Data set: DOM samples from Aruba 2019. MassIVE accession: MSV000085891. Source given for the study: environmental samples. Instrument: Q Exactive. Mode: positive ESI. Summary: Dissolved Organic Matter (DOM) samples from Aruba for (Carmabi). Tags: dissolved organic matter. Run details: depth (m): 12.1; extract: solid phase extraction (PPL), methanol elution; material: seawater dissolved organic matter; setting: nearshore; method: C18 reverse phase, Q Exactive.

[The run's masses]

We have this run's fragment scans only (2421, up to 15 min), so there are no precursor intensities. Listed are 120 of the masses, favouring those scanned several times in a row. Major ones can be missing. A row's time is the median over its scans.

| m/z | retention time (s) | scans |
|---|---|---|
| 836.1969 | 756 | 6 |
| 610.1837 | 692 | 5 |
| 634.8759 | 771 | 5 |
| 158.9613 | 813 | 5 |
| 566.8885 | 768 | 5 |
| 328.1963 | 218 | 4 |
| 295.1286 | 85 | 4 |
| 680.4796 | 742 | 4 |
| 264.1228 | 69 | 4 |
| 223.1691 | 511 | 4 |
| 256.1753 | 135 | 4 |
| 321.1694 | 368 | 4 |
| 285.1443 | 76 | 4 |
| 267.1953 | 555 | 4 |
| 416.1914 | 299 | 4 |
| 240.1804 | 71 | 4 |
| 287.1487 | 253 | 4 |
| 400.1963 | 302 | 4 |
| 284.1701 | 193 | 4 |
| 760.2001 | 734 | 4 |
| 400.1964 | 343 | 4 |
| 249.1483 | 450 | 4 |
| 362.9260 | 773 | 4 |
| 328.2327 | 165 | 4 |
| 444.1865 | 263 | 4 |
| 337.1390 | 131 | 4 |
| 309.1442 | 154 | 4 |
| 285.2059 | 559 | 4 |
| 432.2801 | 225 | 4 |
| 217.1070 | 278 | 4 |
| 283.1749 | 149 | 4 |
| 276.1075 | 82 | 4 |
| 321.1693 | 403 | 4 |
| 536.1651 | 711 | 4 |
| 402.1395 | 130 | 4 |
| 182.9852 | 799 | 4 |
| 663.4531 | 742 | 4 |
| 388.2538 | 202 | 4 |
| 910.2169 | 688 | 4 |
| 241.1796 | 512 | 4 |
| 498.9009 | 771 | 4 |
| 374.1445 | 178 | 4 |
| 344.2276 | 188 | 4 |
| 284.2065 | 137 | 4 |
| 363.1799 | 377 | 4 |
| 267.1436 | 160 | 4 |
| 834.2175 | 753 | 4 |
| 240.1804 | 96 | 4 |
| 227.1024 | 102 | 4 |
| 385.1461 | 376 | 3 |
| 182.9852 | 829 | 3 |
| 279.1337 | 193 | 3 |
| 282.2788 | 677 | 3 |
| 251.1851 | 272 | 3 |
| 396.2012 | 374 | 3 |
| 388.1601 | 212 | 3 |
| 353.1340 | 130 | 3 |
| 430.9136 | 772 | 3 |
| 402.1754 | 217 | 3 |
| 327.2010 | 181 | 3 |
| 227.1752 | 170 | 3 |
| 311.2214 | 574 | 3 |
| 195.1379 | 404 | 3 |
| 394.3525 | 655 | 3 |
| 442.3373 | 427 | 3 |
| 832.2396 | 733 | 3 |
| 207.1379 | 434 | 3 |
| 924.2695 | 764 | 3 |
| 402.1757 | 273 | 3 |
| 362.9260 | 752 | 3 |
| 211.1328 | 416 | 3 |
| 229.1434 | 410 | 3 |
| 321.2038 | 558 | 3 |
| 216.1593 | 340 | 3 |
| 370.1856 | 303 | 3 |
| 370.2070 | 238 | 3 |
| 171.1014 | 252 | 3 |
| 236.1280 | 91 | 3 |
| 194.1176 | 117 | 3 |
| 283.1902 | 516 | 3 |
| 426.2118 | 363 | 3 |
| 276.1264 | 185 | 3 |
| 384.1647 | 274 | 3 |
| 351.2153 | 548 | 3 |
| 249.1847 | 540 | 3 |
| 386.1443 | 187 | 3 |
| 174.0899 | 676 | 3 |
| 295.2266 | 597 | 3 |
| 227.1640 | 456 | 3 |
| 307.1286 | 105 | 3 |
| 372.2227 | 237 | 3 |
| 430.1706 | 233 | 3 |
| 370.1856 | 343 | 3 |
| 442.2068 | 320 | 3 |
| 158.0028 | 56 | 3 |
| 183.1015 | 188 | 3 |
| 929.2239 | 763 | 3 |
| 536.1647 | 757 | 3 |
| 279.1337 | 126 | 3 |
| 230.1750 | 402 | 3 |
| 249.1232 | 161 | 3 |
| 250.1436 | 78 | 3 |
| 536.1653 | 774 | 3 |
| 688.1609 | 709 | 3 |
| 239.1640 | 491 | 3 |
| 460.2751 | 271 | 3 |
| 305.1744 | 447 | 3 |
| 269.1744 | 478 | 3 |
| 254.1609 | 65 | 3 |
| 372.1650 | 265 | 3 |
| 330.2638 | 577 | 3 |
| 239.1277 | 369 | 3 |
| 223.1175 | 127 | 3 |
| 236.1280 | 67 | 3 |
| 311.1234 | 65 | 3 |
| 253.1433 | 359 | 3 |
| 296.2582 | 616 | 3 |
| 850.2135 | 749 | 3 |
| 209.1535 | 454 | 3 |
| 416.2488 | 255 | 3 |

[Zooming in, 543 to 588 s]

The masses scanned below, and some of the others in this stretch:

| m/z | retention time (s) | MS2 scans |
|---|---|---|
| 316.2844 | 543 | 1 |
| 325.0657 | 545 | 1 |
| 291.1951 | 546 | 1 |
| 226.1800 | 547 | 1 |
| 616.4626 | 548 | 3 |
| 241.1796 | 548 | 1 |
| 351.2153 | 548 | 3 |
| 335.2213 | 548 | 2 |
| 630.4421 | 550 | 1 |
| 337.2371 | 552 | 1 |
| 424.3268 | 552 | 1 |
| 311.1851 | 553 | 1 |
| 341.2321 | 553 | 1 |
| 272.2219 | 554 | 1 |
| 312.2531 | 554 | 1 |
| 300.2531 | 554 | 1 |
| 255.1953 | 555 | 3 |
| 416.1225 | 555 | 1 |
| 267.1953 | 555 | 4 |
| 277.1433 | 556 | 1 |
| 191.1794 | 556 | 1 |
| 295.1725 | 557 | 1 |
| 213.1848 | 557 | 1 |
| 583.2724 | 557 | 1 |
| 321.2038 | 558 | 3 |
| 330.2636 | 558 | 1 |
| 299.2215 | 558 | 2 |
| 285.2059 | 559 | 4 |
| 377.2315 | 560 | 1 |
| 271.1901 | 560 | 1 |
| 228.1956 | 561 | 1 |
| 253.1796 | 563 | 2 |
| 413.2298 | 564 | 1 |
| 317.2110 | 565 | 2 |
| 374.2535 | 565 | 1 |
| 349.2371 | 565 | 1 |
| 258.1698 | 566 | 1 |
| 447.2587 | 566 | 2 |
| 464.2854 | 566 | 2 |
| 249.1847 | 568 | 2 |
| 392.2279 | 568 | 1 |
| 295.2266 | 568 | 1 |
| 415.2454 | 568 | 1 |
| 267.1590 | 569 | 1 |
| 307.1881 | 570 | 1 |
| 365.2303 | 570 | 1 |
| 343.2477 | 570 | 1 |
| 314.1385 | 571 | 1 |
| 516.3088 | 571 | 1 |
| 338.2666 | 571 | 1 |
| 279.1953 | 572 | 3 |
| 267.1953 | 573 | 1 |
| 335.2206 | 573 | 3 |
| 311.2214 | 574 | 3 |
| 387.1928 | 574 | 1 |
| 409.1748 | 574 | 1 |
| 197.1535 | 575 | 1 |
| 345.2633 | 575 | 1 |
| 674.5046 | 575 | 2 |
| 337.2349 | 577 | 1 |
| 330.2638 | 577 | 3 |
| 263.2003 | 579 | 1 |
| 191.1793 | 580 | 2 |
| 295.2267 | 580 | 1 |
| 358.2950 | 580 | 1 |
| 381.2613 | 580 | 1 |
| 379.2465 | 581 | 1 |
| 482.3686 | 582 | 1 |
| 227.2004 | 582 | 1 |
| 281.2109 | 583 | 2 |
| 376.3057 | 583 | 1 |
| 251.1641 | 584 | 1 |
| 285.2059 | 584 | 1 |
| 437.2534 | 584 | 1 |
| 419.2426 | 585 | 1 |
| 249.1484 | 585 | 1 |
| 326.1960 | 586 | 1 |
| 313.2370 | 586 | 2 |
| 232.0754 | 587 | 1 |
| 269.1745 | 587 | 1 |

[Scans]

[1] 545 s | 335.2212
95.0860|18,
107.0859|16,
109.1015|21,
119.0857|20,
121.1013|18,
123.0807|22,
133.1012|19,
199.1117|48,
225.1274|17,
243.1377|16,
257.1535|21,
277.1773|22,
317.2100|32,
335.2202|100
Ion formula C20H31O4+; adduct and structure open.
Annotated peaks: m/z 95.0860 C7H11+ | m/z 107.0859 C8H11+ | m/z 109.1015 C8H13+ | m/z 119.0857 C9H11+ | m/z 121.1013 C9H13+ | m/z 123.0807 C8H11O+ | m/z 133.1012 C10H13+ | m/z 257.1535 C17H21O2+ | m/z 335.2202 precursor

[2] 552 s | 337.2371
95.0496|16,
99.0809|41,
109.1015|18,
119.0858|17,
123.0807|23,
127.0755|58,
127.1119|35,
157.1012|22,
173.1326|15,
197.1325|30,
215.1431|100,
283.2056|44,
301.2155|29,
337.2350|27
Ion formula C20H33O4+; adduct and structure open.
Annotated peaks: m/z 95.0496 C6H7O+ | m/z 99.0809 C6H11O+ | m/z 109.1015 C8H13+ | m/z 119.0858 C9H11+ | m/z 123.0807 C8H11O+ | m/z 127.0755 C7H11O2+ | m/z 127.1119 C8H15O+ | m/z 157.1012 C12H13+ | m/z 173.1326 C13H17+ | m/z 283.2056 C20H27O+ (3 H2O lost) | m/z 337.2350 precursor

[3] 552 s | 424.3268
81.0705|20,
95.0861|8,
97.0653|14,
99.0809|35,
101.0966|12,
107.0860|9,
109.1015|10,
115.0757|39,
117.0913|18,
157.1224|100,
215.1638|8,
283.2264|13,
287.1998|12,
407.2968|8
Tentatively C=CCOCC(C)OCC(C)OCC(C)OCC(C)OCC(C)OCC(C)O or a related isomer (C21H42O7, [M+NH4]+). Likely class: Organooxygen compounds.
Chance of each structure for C21H42O7 [M+NH4]+: C=CCOCC(C)OCC(C)OCC(C)OCC(C)OCC(C)OCC(C)O, p=41% | not listed, p=59%
Annotated peaks: m/z 81.0705 C6H9+ | m/z 95.0861 C7H11+ | m/z 97.0653 C6H9O+ | m/z 99.0809 C6H11O+ | m/z 101.0966 C6H13O+ | m/z 107.0860 C8H11+ | m/z 109.1015 C8H13+ | m/z 115.0757 C6H11O2+ | m/z 117.0913 C6H13O2+ | m/z 157.1224 C9H17O2+ | m/z 215.1638 C12H23O3+

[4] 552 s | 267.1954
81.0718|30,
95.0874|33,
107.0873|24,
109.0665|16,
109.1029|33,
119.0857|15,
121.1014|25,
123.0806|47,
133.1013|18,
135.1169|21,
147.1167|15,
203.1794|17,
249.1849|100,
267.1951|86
Likely formula C16H26O3 ([M+H]+, ion C16H27O3+).
Chance of each structure for C16H26O3 [M+H]+: 9-(5-propylfuran-2-yl)nonanoic acid, CCCc1ccc(CCCCCCCCC(=O)O)o1, p=8% | 3,4-Dimethyl-5-propyl-2-furanheptanoic acid, CCCc1oc(CCCCCCC(=O)O)c(C)c1C, p=5% | not listed, p=87%
Annotated peaks: m/z 119.0857 C9H11+ | m/z 121.1014 C9H13+ | m/z 123.0806 C8H11O+ | m/z 133.1013 C10H13+ | m/z 135.1169 C10H15+ | m/z 147.1167 C11H15+ | m/z 203.1794 C15H23+ (CH2O2 + H2O lost) | m/z 249.1849 C16H25O2+ (H2O lost) | m/z 267.1951 precursor

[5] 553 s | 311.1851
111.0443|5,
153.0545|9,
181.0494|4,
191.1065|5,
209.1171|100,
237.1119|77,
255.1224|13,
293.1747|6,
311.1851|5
Likely formula C17H26O5 ([M+H]+, ion C17H27O5+).
Annotated peaks: m/z 111.0443 C6H7O2+ | m/z 153.0545 C8H9O3+ | m/z 181.0494 C9H9O4+ | m/z 191.1065 C12H15O2+ | m/z 209.1171 C12H17O3+ | m/z 237.1119 C13H17O4+ (C4H10O lost) | m/z 255.1224 C13H19O5+ (C4H8 lost) | m/z 293.1747 C17H25O4+ (H2O lost) | m/z 311.1851 precursor

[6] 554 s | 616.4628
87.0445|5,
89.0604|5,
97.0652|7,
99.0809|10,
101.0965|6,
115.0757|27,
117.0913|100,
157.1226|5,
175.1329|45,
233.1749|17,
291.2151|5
[M+NH4]+ of C30H62O11: PPG (10), CC(O)COC(C)COC(C)COC(C)COC(C)COC(C)COC(C)COC(C)COC(C)COC(C)CO, or an isomer much like it.
Chance of each structure for C30H62O11 [M+NH4]+: PPG (10), CC(O)COC(C)COC(C)COC(C)COC(C)COC(C)COC(C)COC(C)COC(C)COC(C)CO, p=48% | CC(O)COC(C)COC(C)COC(C)COC(C)COCC(C)OCC(C)OCC(C)OCC(C)OCC(C)O, p=10% | not listed, p=42%
Annotated peaks: m/z 87.0445 C4H7O2+ | m/z 89.0604 C4H9O2+ | m/z 97.0652 C6H9O+ | m/z 99.0809 C6H11O+ | m/z 101.0965 C6H13O+ | m/z 115.0757 C6H11O2+ | m/z 117.0913 C6H13O2+ | m/z 157.1226 C9H17O2+ | m/z 175.1329 C9H19O3+ | m/z 233.1749 C12H25O4+

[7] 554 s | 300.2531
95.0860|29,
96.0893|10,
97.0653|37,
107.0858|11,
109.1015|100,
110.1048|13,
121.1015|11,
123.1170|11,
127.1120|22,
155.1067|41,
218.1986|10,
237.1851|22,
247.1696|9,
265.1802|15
Likely formula C17H30O3 ([M+NH4]+, ion C17H34NO3+).
Annotated peaks: m/z 95.0860 C7H11+ | m/z 97.0653 C6H9O+ | m/z 107.0858 C8H11+ | m/z 109.1015 C8H13+ | m/z 121.1015 C9H13+ | m/z 123.1170 C9H15+ | m/z 127.1120 C8H15O+ | m/z 155.1067 C9H15O2+ | m/z 237.1851 C15H25O2+

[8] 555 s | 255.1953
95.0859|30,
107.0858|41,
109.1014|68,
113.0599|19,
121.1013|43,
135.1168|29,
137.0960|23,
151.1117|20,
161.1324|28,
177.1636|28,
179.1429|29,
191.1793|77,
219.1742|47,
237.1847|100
Ion formula C15H27O3+; adduct and structure open.
Annotated peaks: m/z 95.0859 C7H11+ | m/z 107.0858 C8H11+ | m/z 109.1014 C8H13+ | m/z 113.0599 C6H9O2+ | m/z 121.1013 C9H13+ | m/z 135.1168 C10H15+ | m/z 137.0960 C9H13O+ | m/z 151.1117 C10H15O+ | m/z 161.1324 C12H17+ | m/z 177.1636 C13H21+ (C2H6O3 lost) | m/z 179.1429 C12H19O+ (C3H8O2 lost) | m/z 191.1793 C14H23+ (CH2O2 + H2O lost) | m/z 219.1742 C15H23O+ (2 H2O lost) | m/z 237.1847 C15H25O2+ (H2O lost)

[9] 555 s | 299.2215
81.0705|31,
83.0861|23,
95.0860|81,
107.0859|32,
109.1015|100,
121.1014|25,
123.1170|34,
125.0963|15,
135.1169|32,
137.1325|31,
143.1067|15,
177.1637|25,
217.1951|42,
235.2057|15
Likely formula C17H30O4 ([M+H]+, ion C17H31O4+).
Annotated peaks: m/z 81.0705 C6H9+ | m/z 83.0861 C6H11+ | m/z 95.0860 C7H11+ | m/z 107.0859 C8H11+ | m/z 109.1015 C8H13+ | m/z 121.1014 C9H13+ | m/z 123.1170 C9H15+ | m/z 125.0963 C8H13O+ | m/z 135.1169 C10H15+ | m/z 137.1325 C10H17+ | m/z 143.1067 C8H15O2+ | m/z 177.1637 C13H21+ | m/z 217.1951 C16H25+ | m/z 235.2057 C16H27O+ (CH2O2 + H2O lost)

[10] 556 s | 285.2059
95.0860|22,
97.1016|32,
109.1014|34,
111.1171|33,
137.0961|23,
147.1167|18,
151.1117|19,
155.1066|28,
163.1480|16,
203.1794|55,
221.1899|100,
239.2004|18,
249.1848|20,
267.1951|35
Ion formula C16H29O4+; adduct and structure open.
Annotated peaks: m/z 95.0860 C7H11+ | m/z 97.1016 C7H13+ | m/z 109.1014 C8H13+ | m/z 111.1171 C8H15+ | m/z 137.0961 C9H13O+ | m/z 147.1167 C11H15+ | m/z 151.1117 C10H15O+ | m/z 155.1066 C9H15O2+ | m/z 163.1480 C12H19+ | m/z 203.1794 C15H23+ | m/z 221.1899 C15H25O+ (CH2O2 + H2O lost) | m/z 239.2004 C15H27O2+ (CH2O2 lost) | m/z 249.1848 C16H25O2+ (2 H2O lost) | m/z 267.1951 C16H27O3+ (H2O lost)

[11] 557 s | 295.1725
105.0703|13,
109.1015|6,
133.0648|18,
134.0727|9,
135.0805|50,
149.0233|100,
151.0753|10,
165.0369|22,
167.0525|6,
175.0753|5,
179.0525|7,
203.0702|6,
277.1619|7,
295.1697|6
Low-mass fragments fit 135.0805 C9H11O+, 109.1015 C8H13+, 105.0703 C8H9+. No confident formula. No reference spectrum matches.

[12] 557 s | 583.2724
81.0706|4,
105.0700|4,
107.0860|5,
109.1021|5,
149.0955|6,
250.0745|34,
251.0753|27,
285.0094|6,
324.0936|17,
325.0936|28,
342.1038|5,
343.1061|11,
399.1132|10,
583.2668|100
Low-mass fragments fit 107.0860 C8H11+, 105.0700 C8H9+. No confident formula. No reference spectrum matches.

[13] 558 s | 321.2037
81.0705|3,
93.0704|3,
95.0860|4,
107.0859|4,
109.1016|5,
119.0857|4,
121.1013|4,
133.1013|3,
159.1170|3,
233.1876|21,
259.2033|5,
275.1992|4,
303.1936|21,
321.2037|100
Elutes with scan 9, and together they fit one molecule, C17H30O4, as [M+H]+ there and [M+Na]+ here. The ion is then C17H30NaO4+.
Annotated peaks: m/z 81.0705 C6H9+ | m/z 93.0704 C7H9+ | m/z 95.0860 C7H11+ | m/z 107.0859 C8H11+ | m/z 109.1016 C8H13+ | m/z 119.0857 C9H11+ | m/z 121.1013 C9H13+ | m/z 133.1013 C10H13+ | m/z 159.1170 C12H15+ | m/z 233.1876 C14H26NaO+ (C3H4O3 lost) | m/z 259.2033 C16H28NaO+ (CH2O3 lost) | m/z 275.1992 C16H28NaO2+ (CH2O2 lost) | m/z 303.1936 C17H28NaO3+ (H2O lost) | m/z 321.2037 precursor

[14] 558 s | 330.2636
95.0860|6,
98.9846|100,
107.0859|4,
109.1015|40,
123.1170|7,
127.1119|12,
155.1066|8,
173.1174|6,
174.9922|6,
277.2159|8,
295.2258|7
Likely formula C18H32O4 ([M+NH4]+, ion C18H36NO4+). Much of the strong signal is not assigned to this ion.

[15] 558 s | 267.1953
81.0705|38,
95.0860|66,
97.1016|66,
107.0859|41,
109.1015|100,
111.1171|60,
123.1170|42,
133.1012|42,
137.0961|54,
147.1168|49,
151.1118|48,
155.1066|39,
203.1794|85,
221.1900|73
Ion formula C16H27O3+; adduct and structure open.
Annotated peaks: m/z 81.0705 C6H9+ | m/z 95.0860 C7H11+ | m/z 97.1016 C7H13+ | m/z 107.0859 C8H11+ | m/z 109.1015 C8H13+ | m/z 111.1171 C8H15+ | m/z 123.1170 C9H15+ | m/z 133.1012 C10H13+ | m/z 137.0961 C9H13O+ | m/z 147.1168 C11H15+ | m/z 151.1118 C10H15O+ | m/z 155.1066 C9H15O2+ | m/z 203.1794 C15H23+ (CH2O2 + H2O lost) | m/z 221.1900 C15H25O+ (CH2O2 lost)

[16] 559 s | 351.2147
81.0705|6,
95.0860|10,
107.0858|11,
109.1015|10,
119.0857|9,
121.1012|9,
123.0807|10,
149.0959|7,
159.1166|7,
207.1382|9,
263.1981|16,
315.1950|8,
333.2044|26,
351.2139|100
Losses from the precursor: H2O to 333.2044, 2 H2O to 315.1950. Low-mass fragments fit 159.1166 C12H15+, 149.0959 C10H13O+, 123.0807 C8H11O+, 121.1012 C9H13+, 119.0857 C9H11+, 109.1015 C8H13+, 107.0858 C8H11+, 95.0860 C7H11+, 81.0705 C6H9+. Formula candidates: C18H32NaO5+, score 0.23. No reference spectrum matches.

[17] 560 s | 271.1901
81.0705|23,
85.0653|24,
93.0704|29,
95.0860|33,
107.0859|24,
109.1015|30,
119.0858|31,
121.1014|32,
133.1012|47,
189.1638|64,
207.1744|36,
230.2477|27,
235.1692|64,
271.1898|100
Likely formula C15H26O4 ([M+H]+, ion C15H27O4+). Likely class: Fatty Acyls.
Annotated peaks: m/z 81.0705 C6H9+ | m/z 85.0653 C5H9O+ | m/z 93.0704 C7H9+ | m/z 95.0860 C7H11+ | m/z 107.0859 C8H11+ | m/z 109.1015 C8H13+ | m/z 119.0858 C9H11+ | m/z 121.1014 C9H13+ | m/z 133.1012 C10H13+ | m/z 189.1638 C14H21+ | m/z 207.1744 C14H23O+ (CH2O2 + H2O lost) | m/z 235.1692 C15H23O2+ (2 H2O lost) | m/z 271.1898 precursor

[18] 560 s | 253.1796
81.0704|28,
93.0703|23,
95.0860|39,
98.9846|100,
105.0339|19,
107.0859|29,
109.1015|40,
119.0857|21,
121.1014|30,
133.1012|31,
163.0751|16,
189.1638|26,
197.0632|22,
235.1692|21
Elutes with scan 17, and together they fit one molecule, C15H26O4, as [M+H]+ there and [M+H-H2O]+ here. So this ion is probably C15H25O3+.
Annotated peaks: m/z 81.0704 C6H9+ | m/z 93.0703 C7H9+ | m/z 95.0860 C7H11+ | m/z 105.0339 C7H5O+ | m/z 107.0859 C8H11+ | m/z 109.1015 C8H13+ | m/z 119.0857 C9H11+ | m/z 121.1014 C9H13+ | m/z 133.1012 C10H13+ | m/z 189.1638 C14H21+ (CH2O2 + H2O lost) | m/z 235.1692 C15H23O2+ (H2O lost)

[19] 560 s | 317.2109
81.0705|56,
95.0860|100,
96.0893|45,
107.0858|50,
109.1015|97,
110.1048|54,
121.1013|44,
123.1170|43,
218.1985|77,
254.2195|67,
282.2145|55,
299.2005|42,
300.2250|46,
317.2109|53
Ion formula C20H29O3+; adduct and structure open.
Annotated peaks: m/z 81.0705 C6H9+ | m/z 95.0860 C7H11+ | m/z 107.0858 C8H11+ | m/z 109.1015 C8H13+ | m/z 121.1013 C9H13+ | m/z 123.1170 C9H15+ | m/z 299.2005 C20H27O2+ (H2O lost) | m/z 317.2109 precursor

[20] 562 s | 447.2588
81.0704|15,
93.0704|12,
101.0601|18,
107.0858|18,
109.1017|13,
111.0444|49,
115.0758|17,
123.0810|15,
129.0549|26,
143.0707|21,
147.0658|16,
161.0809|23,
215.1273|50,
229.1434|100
Ion formula C22H39O9+; adduct and structure open. This ion alone may not settle the call.
Annotated peaks: m/z 81.0704 C6H9+ | m/z 93.0704 C7H9+ | m/z 101.0601 C5H9O2+ | m/z 107.0858 C8H11+ | m/z 109.1017 C8H13+ | m/z 111.0444 C6H7O2+ | m/z 115.0758 C6H11O2+ | m/z 123.0810 C8H11O+ | m/z 129.0549 C6H9O3+ | m/z 143.0707 C7H11O3+ | m/z 147.0658 C6H11O4+ | m/z 161.0809 C7H13O4+ | m/z 215.1273 C11H19O4+ | m/z 229.1434 C12H21O4+

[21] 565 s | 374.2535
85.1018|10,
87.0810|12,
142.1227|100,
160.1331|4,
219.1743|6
Ion formula probably C19H36NO6+. This ion alone may not settle the call.
Annotated peaks: m/z 85.1018 C6H13+ | m/z 87.0810 C5H11O+ | m/z 142.1227 C8H16NO+ | m/z 160.1331 C8H18NO2+

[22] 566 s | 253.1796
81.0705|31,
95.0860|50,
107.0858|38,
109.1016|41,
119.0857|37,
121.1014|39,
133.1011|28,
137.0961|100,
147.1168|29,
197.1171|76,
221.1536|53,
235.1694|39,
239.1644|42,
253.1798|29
Elutes with scan 17, and the two masses fit one molecule, C15H26O4, as [M+H]+ there and [M+H-H2O]+ here. The ion is then C15H25O3+.
Annotated peaks: m/z 81.0705 C6H9+ | m/z 95.0860 C7H11+ | m/z 107.0858 C8H11+ | m/z 109.1016 C8H13+ | m/z 119.0857 C9H11+ | m/z 121.1014 C9H13+ | m/z 133.1011 C10H13+ | m/z 137.0961 C9H13O+ | m/z 147.1168 C11H15+ | m/z 197.1171 C11H17O3+ (C4H8 lost) | m/z 221.1536 C14H21O2+ (CH4O lost) | m/z 235.1694 C15H23O2+ (H2O lost) | m/z 239.1644 C14H23O3+ (CH2 lost) | m/z 253.1798 precursor

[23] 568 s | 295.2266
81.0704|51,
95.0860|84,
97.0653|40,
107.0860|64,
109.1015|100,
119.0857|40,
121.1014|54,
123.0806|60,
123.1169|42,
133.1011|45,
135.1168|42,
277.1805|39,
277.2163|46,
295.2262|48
Ion formula C18H31O3+; adduct and structure open.
Annotated peaks: m/z 81.0704 C6H9+ | m/z 95.0860 C7H11+ | m/z 97.0653 C6H9O+ | m/z 107.0860 C8H11+ | m/z 109.1015 C8H13+ | m/z 119.0857 C9H11+ | m/z 121.1014 C9H13+ | m/z 123.0806 C8H11O+ | m/z 123.1169 C9H15+ | m/z 133.1011 C10H13+ | m/z 135.1168 C10H15+ | m/z 277.2163 C18H29O2+ (H2O lost) | m/z 295.2262 precursor

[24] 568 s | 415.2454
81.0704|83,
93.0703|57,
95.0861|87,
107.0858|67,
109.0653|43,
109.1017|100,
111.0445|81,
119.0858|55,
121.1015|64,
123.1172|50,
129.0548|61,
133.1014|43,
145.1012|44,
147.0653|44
Likely bis(2-butoxyethyl) 2-(3-hydroxybutoxy)ethyl phosphate, CCCCOCCOP(=O)(OCCOCCCC)OCCOCCC(C)O or a close isomer (C18H39O8P, [M+H]+). A better scan would help confirm this.
Annotated peaks: m/z 81.0704 C6H9+ | m/z 93.0703 C7H9+ | m/z 95.0861 C7H11+ | m/z 107.0858 C8H11+ | m/z 109.0653 C7H9O+ | m/z 109.1017 C8H13+ | m/z 111.0445 C6H7O2+ | m/z 119.0858 C9H11+ | m/z 121.1015 C9H13+ | m/z 123.1172 C9H15+ | m/z 129.0548 C6H9O3+ | m/z 133.1014 C10H13+ | m/z 145.1012 C11H13+ | m/z 147.0653 C6H11O4+

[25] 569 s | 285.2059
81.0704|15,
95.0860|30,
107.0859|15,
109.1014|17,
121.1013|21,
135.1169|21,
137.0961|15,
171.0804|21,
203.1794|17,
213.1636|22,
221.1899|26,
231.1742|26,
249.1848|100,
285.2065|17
Ion formula C16H29O4+; adduct and structure open.
Annotated peaks: m/z 81.0704 C6H9+ | m/z 95.0860 C7H11+ | m/z 107.0859 C8H11+ | m/z 109.1014 C8H13+ | m/z 121.1013 C9H13+ | m/z 135.1169 C10H15+ | m/z 137.0961 C9H13O+ | m/z 203.1794 C15H23+ | m/z 213.1636 C16H21+ | m/z 221.1899 C15H25O+ (CH2O2 + H2O lost) | m/z 231.1742 C16H23O+ (3 H2O lost) | m/z 249.1848 C16H25O2+ (2 H2O lost) | m/z 285.2065 precursor

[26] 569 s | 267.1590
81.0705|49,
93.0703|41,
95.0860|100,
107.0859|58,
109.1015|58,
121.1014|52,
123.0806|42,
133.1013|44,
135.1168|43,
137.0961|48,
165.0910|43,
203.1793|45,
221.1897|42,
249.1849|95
Ion formula C15H23O4+; adduct and structure open.
Annotated peaks: m/z 81.0705 C6H9+ | m/z 93.0703 C7H9+ | m/z 95.0860 C7H11+ | m/z 107.0859 C8H11+ | m/z 109.1015 C8H13+ | m/z 121.1014 C9H13+ | m/z 123.0806 C8H11O+ | m/z 133.1013 C10H13+ | m/z 135.1168 C10H15+ | m/z 137.0961 C9H13O+ | m/z 165.0910 C10H13O2+

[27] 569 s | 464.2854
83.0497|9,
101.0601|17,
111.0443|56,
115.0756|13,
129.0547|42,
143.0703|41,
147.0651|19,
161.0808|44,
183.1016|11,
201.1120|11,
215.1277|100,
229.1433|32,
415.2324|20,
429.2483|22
Likely formula C22H38O9 ([M+NH4]+, ion C22H42NO9+).
Annotated peaks: m/z 83.0497 C5H7O+ | m/z 101.0601 C5H9O2+ | m/z 111.0443 C6H7O2+ | m/z 115.0756 C6H11O2+ | m/z 129.0547 C6H9O3+ | m/z 143.0703 C7H11O3+ | m/z 147.0651 C6H11O4+ | m/z 161.0808 C7H13O4+ | m/z 183.1016 C10H15O3+ | m/z 201.1120 C10H17O4+ | m/z 215.1277 C11H19O4+ | m/z 229.1433 C12H21O4+ | m/z 415.2324 C21H35O8+ | m/z 429.2483 C22H37O8+ (H2O + NH3 lost)

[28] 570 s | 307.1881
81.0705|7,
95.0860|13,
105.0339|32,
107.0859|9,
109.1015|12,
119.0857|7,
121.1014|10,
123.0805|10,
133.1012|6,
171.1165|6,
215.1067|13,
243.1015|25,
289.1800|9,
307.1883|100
Ion formula probably C16H28NaO4+. This ion alone may not settle the call.
Annotated peaks: m/z 81.0705 C6H9+ | m/z 95.0860 C7H11+ | m/z 105.0339 C7H5O+ | m/z 107.0859 C8H11+ | m/z 109.1015 C8H13+ | m/z 119.0857 C9H11+ | m/z 121.1014 C9H13+ | m/z 123.0805 C8H11O+ | m/z 133.1012 C10H13+ | m/z 171.1165 C13H15+ | m/z 307.1883 precursor

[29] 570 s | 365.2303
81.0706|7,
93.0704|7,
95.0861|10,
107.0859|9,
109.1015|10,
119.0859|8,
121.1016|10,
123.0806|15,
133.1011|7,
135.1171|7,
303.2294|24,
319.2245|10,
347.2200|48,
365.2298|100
Losses from the precursor: H2O to 347.2200, CH2O2 to 319.2245. Low-mass fragments fit 135.1171 C10H15+, 133.1011 C10H13+, 123.0806 C8H11O+, 121.1016 C9H13+, 119.0859 C9H11+, 109.1015 C8H13+, 107.0859 C8H11+, 95.0861 C7H11+, 93.0704 C7H9+. No confident formula. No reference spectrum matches.

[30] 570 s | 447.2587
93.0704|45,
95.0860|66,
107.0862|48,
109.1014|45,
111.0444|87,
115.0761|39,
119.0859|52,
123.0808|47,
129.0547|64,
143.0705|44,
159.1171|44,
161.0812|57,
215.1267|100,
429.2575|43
Comes out with scan 27, and together they fit one molecule, C22H38O9, as [M+NH4]+ there and [M+H]+ here. So this ion is probably C22H39O9+.
Chance of each structure for C22H38O9 [M+H]+: CC(C)(COCC(C)(C)COC(=O)CCCCC(=O)O)COC(=O)CCCCC(=O)O (in silico), p=14% | CC(C)(CCOC(=O)CCCCC(=O)O)OCCC(C)(C)OC(=O)CCCCC(=O)O, p=5% | not listed, p=81%
Annotated peaks: m/z 93.0704 C7H9+ | m/z 95.0860 C7H11+ | m/z 107.0862 C8H11+ | m/z 109.1014 C8H13+ | m/z 111.0444 C6H7O2+ | m/z 115.0761 C6H11O2+ | m/z 119.0859 C9H11+ | m/z 123.0808 C8H11O+ | m/z 129.0547 C6H9O3+ | m/z 143.0705 C7H11O3+ | m/z 159.1171 C12H15+ | m/z 161.0812 C7H13O4+

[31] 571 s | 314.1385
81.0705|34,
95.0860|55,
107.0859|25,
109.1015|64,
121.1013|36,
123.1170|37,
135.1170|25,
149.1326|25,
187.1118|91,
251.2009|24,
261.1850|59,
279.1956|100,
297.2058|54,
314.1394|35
Low-mass fragments fit 149.1326 C11H17+, 135.1170 C10H15+, 123.1170 C9H15+, 121.1013 C9H13+, 109.1015 C8H13+, 107.0859 C8H11+, 95.0860 C7H11+. No confident formula. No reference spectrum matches.

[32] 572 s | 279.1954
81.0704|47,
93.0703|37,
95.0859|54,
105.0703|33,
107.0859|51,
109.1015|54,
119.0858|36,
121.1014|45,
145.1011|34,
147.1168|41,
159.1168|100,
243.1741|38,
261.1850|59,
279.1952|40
Ion formula C17H27O3+; adduct and structure open.
Annotated peaks: m/z 81.0704 C6H9+ | m/z 93.0703 C7H9+ | m/z 95.0859 C7H11+ | m/z 105.0703 C8H9+ | m/z 107.0859 C8H11+ | m/z 109.1015 C8H13+ | m/z 119.0858 C9H11+ | m/z 121.1014 C9H13+ | m/z 145.1011 C11H13+ | m/z 147.1168 C11H15+ | m/z 159.1168 C12H15+ | m/z 243.1741 C17H23O+ (2 H2O lost) | m/z 261.1850 C17H25O2+ (H2O lost) | m/z 279.1952 precursor

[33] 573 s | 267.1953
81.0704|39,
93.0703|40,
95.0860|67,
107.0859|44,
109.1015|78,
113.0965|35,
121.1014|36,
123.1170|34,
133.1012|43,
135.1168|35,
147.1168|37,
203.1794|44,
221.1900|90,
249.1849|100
Ion formula C16H27O3+; adduct and structure open.
Annotated peaks: m/z 81.0704 C6H9+ | m/z 93.0703 C7H9+ | m/z 95.0860 C7H11+ | m/z 107.0859 C8H11+ | m/z 109.1015 C8H13+ | m/z 113.0965 C7H13O+ | m/z 121.1014 C9H13+ | m/z 123.1170 C9H15+ | m/z 133.1012 C10H13+ | m/z 135.1168 C10H15+ | m/z 147.1168 C11H15+ | m/z 203.1794 C15H23+ (CH2O2 + H2O lost) | m/z 221.1900 C15H25O+ (CH2O2 lost) | m/z 249.1849 C16H25O2+ (H2O lost)

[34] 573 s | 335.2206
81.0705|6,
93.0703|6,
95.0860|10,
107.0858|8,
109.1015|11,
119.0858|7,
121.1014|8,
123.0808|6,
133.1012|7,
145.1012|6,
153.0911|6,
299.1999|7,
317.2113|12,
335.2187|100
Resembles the [M+H-2H2O]+ spectrum of FA 18:2;O3 (m/z 293.2111); the precursor differs by +C2H2O. That gives C20H31O4+. The formula is firmer than the structure.
Annotated peaks: m/z 81.0705 C6H9+ | m/z 93.0703 C7H9+ | m/z 95.0860 C7H11+ | m/z 107.0858 C8H11+ | m/z 109.1015 C8H13+ | m/z 119.0858 C9H11+ | m/z 121.1014 C9H13+ | m/z 123.0808 C8H11O+ | m/z 133.1012 C10H13+ | m/z 145.1012 C11H13+ | m/z 317.2113 C20H29O3+ (H2O lost) | m/z 335.2187 precursor

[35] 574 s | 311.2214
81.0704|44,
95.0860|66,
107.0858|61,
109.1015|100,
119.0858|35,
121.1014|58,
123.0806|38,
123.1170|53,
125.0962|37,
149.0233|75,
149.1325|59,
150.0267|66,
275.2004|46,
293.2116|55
Ion formula C18H31O4+; adduct and structure open.
Annotated peaks: m/z 81.0704 C6H9+ | m/z 95.0860 C7H11+ | m/z 107.0858 C8H11+ | m/z 109.1015 C8H13+ | m/z 119.0858 C9H11+ | m/z 121.1014 C9H13+ | m/z 123.0806 C8H11O+ | m/z 123.1170 C9H15+ | m/z 125.0962 C8H13O+ | m/z 149.1325 C11H17+ | m/z 275.2004 C18H27O2+ (2 H2O lost) | m/z 293.2116 C18H29O3+ (H2O lost)

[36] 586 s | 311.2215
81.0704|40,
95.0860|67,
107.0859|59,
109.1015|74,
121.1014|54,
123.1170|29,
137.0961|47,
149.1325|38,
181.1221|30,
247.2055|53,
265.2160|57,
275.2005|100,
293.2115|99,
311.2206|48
Ion formula C18H31O4+; adduct and structure open. Likely class: Fatty Acyls.
Annotated peaks: m/z 81.0704 C6H9+ | m/z 95.0860 C7H11+ | m/z 107.0859 C8H11+ | m/z 109.1015 C8H13+ | m/z 121.1014 C9H13+ | m/z 123.1170 C9H15+ | m/z 137.0961 C9H13O+ | m/z 149.1325 C11H17+ | m/z 181.1221 C11H17O2+ | m/z 247.2055 C17H27O+ (CH2O2 + H2O lost) | m/z 265.2160 C17H29O2+ (CH2O2 lost) | m/z 275.2005 C18H27O2+ (2 H2O lost) | m/z 293.2115 C18H29O3+ (H2O lost) | m/z 311.2206 precursor

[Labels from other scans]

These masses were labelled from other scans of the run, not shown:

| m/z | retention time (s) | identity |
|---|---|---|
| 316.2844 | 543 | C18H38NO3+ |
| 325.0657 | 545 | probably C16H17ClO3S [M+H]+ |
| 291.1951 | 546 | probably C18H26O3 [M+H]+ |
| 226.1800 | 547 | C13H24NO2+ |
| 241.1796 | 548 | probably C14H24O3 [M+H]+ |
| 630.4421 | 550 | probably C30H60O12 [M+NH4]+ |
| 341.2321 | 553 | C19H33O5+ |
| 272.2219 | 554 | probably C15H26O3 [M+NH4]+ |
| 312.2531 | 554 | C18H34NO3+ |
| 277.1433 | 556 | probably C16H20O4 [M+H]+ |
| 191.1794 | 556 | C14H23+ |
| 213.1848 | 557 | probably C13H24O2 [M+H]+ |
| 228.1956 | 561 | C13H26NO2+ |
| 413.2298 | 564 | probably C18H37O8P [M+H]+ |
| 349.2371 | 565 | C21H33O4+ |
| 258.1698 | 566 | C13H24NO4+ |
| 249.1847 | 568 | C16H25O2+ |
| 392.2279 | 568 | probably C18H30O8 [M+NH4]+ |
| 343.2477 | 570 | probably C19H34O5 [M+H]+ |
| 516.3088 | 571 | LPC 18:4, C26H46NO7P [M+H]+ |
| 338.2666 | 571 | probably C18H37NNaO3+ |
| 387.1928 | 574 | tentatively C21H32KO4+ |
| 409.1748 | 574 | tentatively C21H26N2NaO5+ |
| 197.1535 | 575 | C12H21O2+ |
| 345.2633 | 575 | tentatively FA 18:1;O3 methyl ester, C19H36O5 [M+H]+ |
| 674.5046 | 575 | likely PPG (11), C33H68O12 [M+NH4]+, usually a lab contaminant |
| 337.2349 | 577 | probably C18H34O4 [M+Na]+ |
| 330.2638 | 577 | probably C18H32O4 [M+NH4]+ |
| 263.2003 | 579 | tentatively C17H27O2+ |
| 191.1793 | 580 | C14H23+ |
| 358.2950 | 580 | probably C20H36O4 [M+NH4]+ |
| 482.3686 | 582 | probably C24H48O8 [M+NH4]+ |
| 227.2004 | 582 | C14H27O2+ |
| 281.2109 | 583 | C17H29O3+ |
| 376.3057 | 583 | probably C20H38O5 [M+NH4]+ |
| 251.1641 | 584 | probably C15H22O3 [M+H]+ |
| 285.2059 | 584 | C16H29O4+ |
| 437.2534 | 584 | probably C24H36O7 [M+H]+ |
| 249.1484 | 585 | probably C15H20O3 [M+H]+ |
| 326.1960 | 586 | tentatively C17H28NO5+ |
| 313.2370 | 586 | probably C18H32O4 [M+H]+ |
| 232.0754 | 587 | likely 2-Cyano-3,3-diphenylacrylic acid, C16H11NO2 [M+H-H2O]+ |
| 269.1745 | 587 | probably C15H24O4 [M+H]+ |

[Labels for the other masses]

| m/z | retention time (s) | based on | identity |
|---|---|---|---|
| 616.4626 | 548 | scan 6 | PPG (10) or an isomer, C30H62O11 [M+NH4]+, usually a lab contaminant |
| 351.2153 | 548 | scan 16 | unknown |
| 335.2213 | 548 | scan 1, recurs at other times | C20H31O4+ (perhaps background, or a peak's tail) |
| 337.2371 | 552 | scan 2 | C20H33O4+ |
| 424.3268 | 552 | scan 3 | tentatively C=CCOCC(C)OCC(C)OCC(C)OCC(C)OCC(C)OCC(C)O or an isomer, C21H42O7 [M+NH4]+, usually a lab contaminant |
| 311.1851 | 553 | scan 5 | probably C17H26O5 [M+H]+ |
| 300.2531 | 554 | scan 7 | probably C17H30O3 [M+NH4]+ |
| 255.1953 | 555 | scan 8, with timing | probably [M+H]+ of the molecule that gives 272.2219 (C15H26O3) |
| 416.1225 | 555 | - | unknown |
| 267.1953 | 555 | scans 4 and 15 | probably C16H26O3 [M+H]+ |
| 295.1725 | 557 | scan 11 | unknown |
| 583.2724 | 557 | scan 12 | unknown |
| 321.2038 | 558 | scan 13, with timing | probably [M+Na]+ of the molecule that gives 299.2215 (C17H30O4) |
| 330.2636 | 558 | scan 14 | probably C18H32O4 [M+NH4]+ (the spectrum may be mixed) |
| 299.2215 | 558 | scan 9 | probably C17H30O4 [M+H]+ |
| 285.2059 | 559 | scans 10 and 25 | C16H29O4+ |
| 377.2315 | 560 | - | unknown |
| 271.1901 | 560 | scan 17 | probably C15H26O4 [M+H]+ |
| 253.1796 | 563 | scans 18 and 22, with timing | probably [M+H-H2O]+ of the molecule that gives 271.1901 (C15H26O4) |
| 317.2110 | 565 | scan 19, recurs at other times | C20H29O3+ (perhaps background, or a peak's tail) |
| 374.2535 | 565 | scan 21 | tentatively C19H36NO6+ |
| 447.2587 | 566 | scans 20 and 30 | probably C22H38O9 [M+H]+ |
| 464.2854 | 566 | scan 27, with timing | probably [M+NH4]+ of the molecule that gives 447.2587 (C22H38O9) |
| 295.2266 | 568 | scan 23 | C18H31O3+ |
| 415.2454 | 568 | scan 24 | likely bis(2-butoxyethyl) 2-(3-hydroxybutoxy)ethyl phosphate or an isomer, C18H39O8P [M+H]+, usually a lab contaminant |
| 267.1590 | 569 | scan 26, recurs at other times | C15H23O4+ (perhaps background, or a peak's tail) |
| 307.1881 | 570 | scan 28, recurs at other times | tentatively C16H28NaO4+ (perhaps background, or a peak's tail) |
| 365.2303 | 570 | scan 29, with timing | probably [M+Na]+ of the molecule that gives 343.2477 (C19H34O5) |
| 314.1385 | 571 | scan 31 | unknown |
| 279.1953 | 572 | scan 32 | C17H27O3+ |
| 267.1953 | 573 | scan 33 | C16H27O3+ |
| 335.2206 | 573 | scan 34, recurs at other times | C20H31O4+ (perhaps background, or a peak's tail) |
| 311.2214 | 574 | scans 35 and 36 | C18H31O4+ |
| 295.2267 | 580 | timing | probably [M+H-H2O]+ of the molecule that gives 330.2638 (C18H32O4) |
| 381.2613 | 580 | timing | probably [M+Na]+ of the molecule that gives 376.3057 (C20H38O5) |
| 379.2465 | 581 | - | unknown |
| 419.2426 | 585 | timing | probably [M+H-H2O]+ of the molecule that gives 437.2534 (C24H36O7) |

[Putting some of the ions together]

- At 554 s, 2 masses probably come from one molecule, C15H26O3: 272.2219 [M+NH4]+ and 255.1953 [M+H]+.
- At 558 s, 2 masses probably come from one molecule, C17H30O4: 299.2215 [M+H]+ and 321.2038 [M+Na]+.
- At 560 s, 2 masses probably come from one molecule, C15H26O4: 271.1901 [M+H]+ and 253.1796 [M+H-H2O]+.
- At 566 s, 2 masses probably come from one molecule, C22H38O9: 447.2587 [M+H]+ and 464.2854 [M+NH4]+.
- At 570 s, 2 masses probably come from one molecule, C19H34O5: 343.2477 [M+H]+ and 365.2303 [M+Na]+.
- At 577 s, 2 masses probably come from one molecule, C18H32O4: 330.2638 [M+NH4]+ and 295.2267 [M+H-H2O]+.
- At 583 s, 2 masses probably come from one molecule, C20H38O5: 376.3057 [M+NH4]+ and 381.2613 [M+Na]+.
- At 584 s, 2 masses probably come from one molecule, C24H36O7: 437.2534 [M+H]+ and 419.2426 [M+H-H2O]+.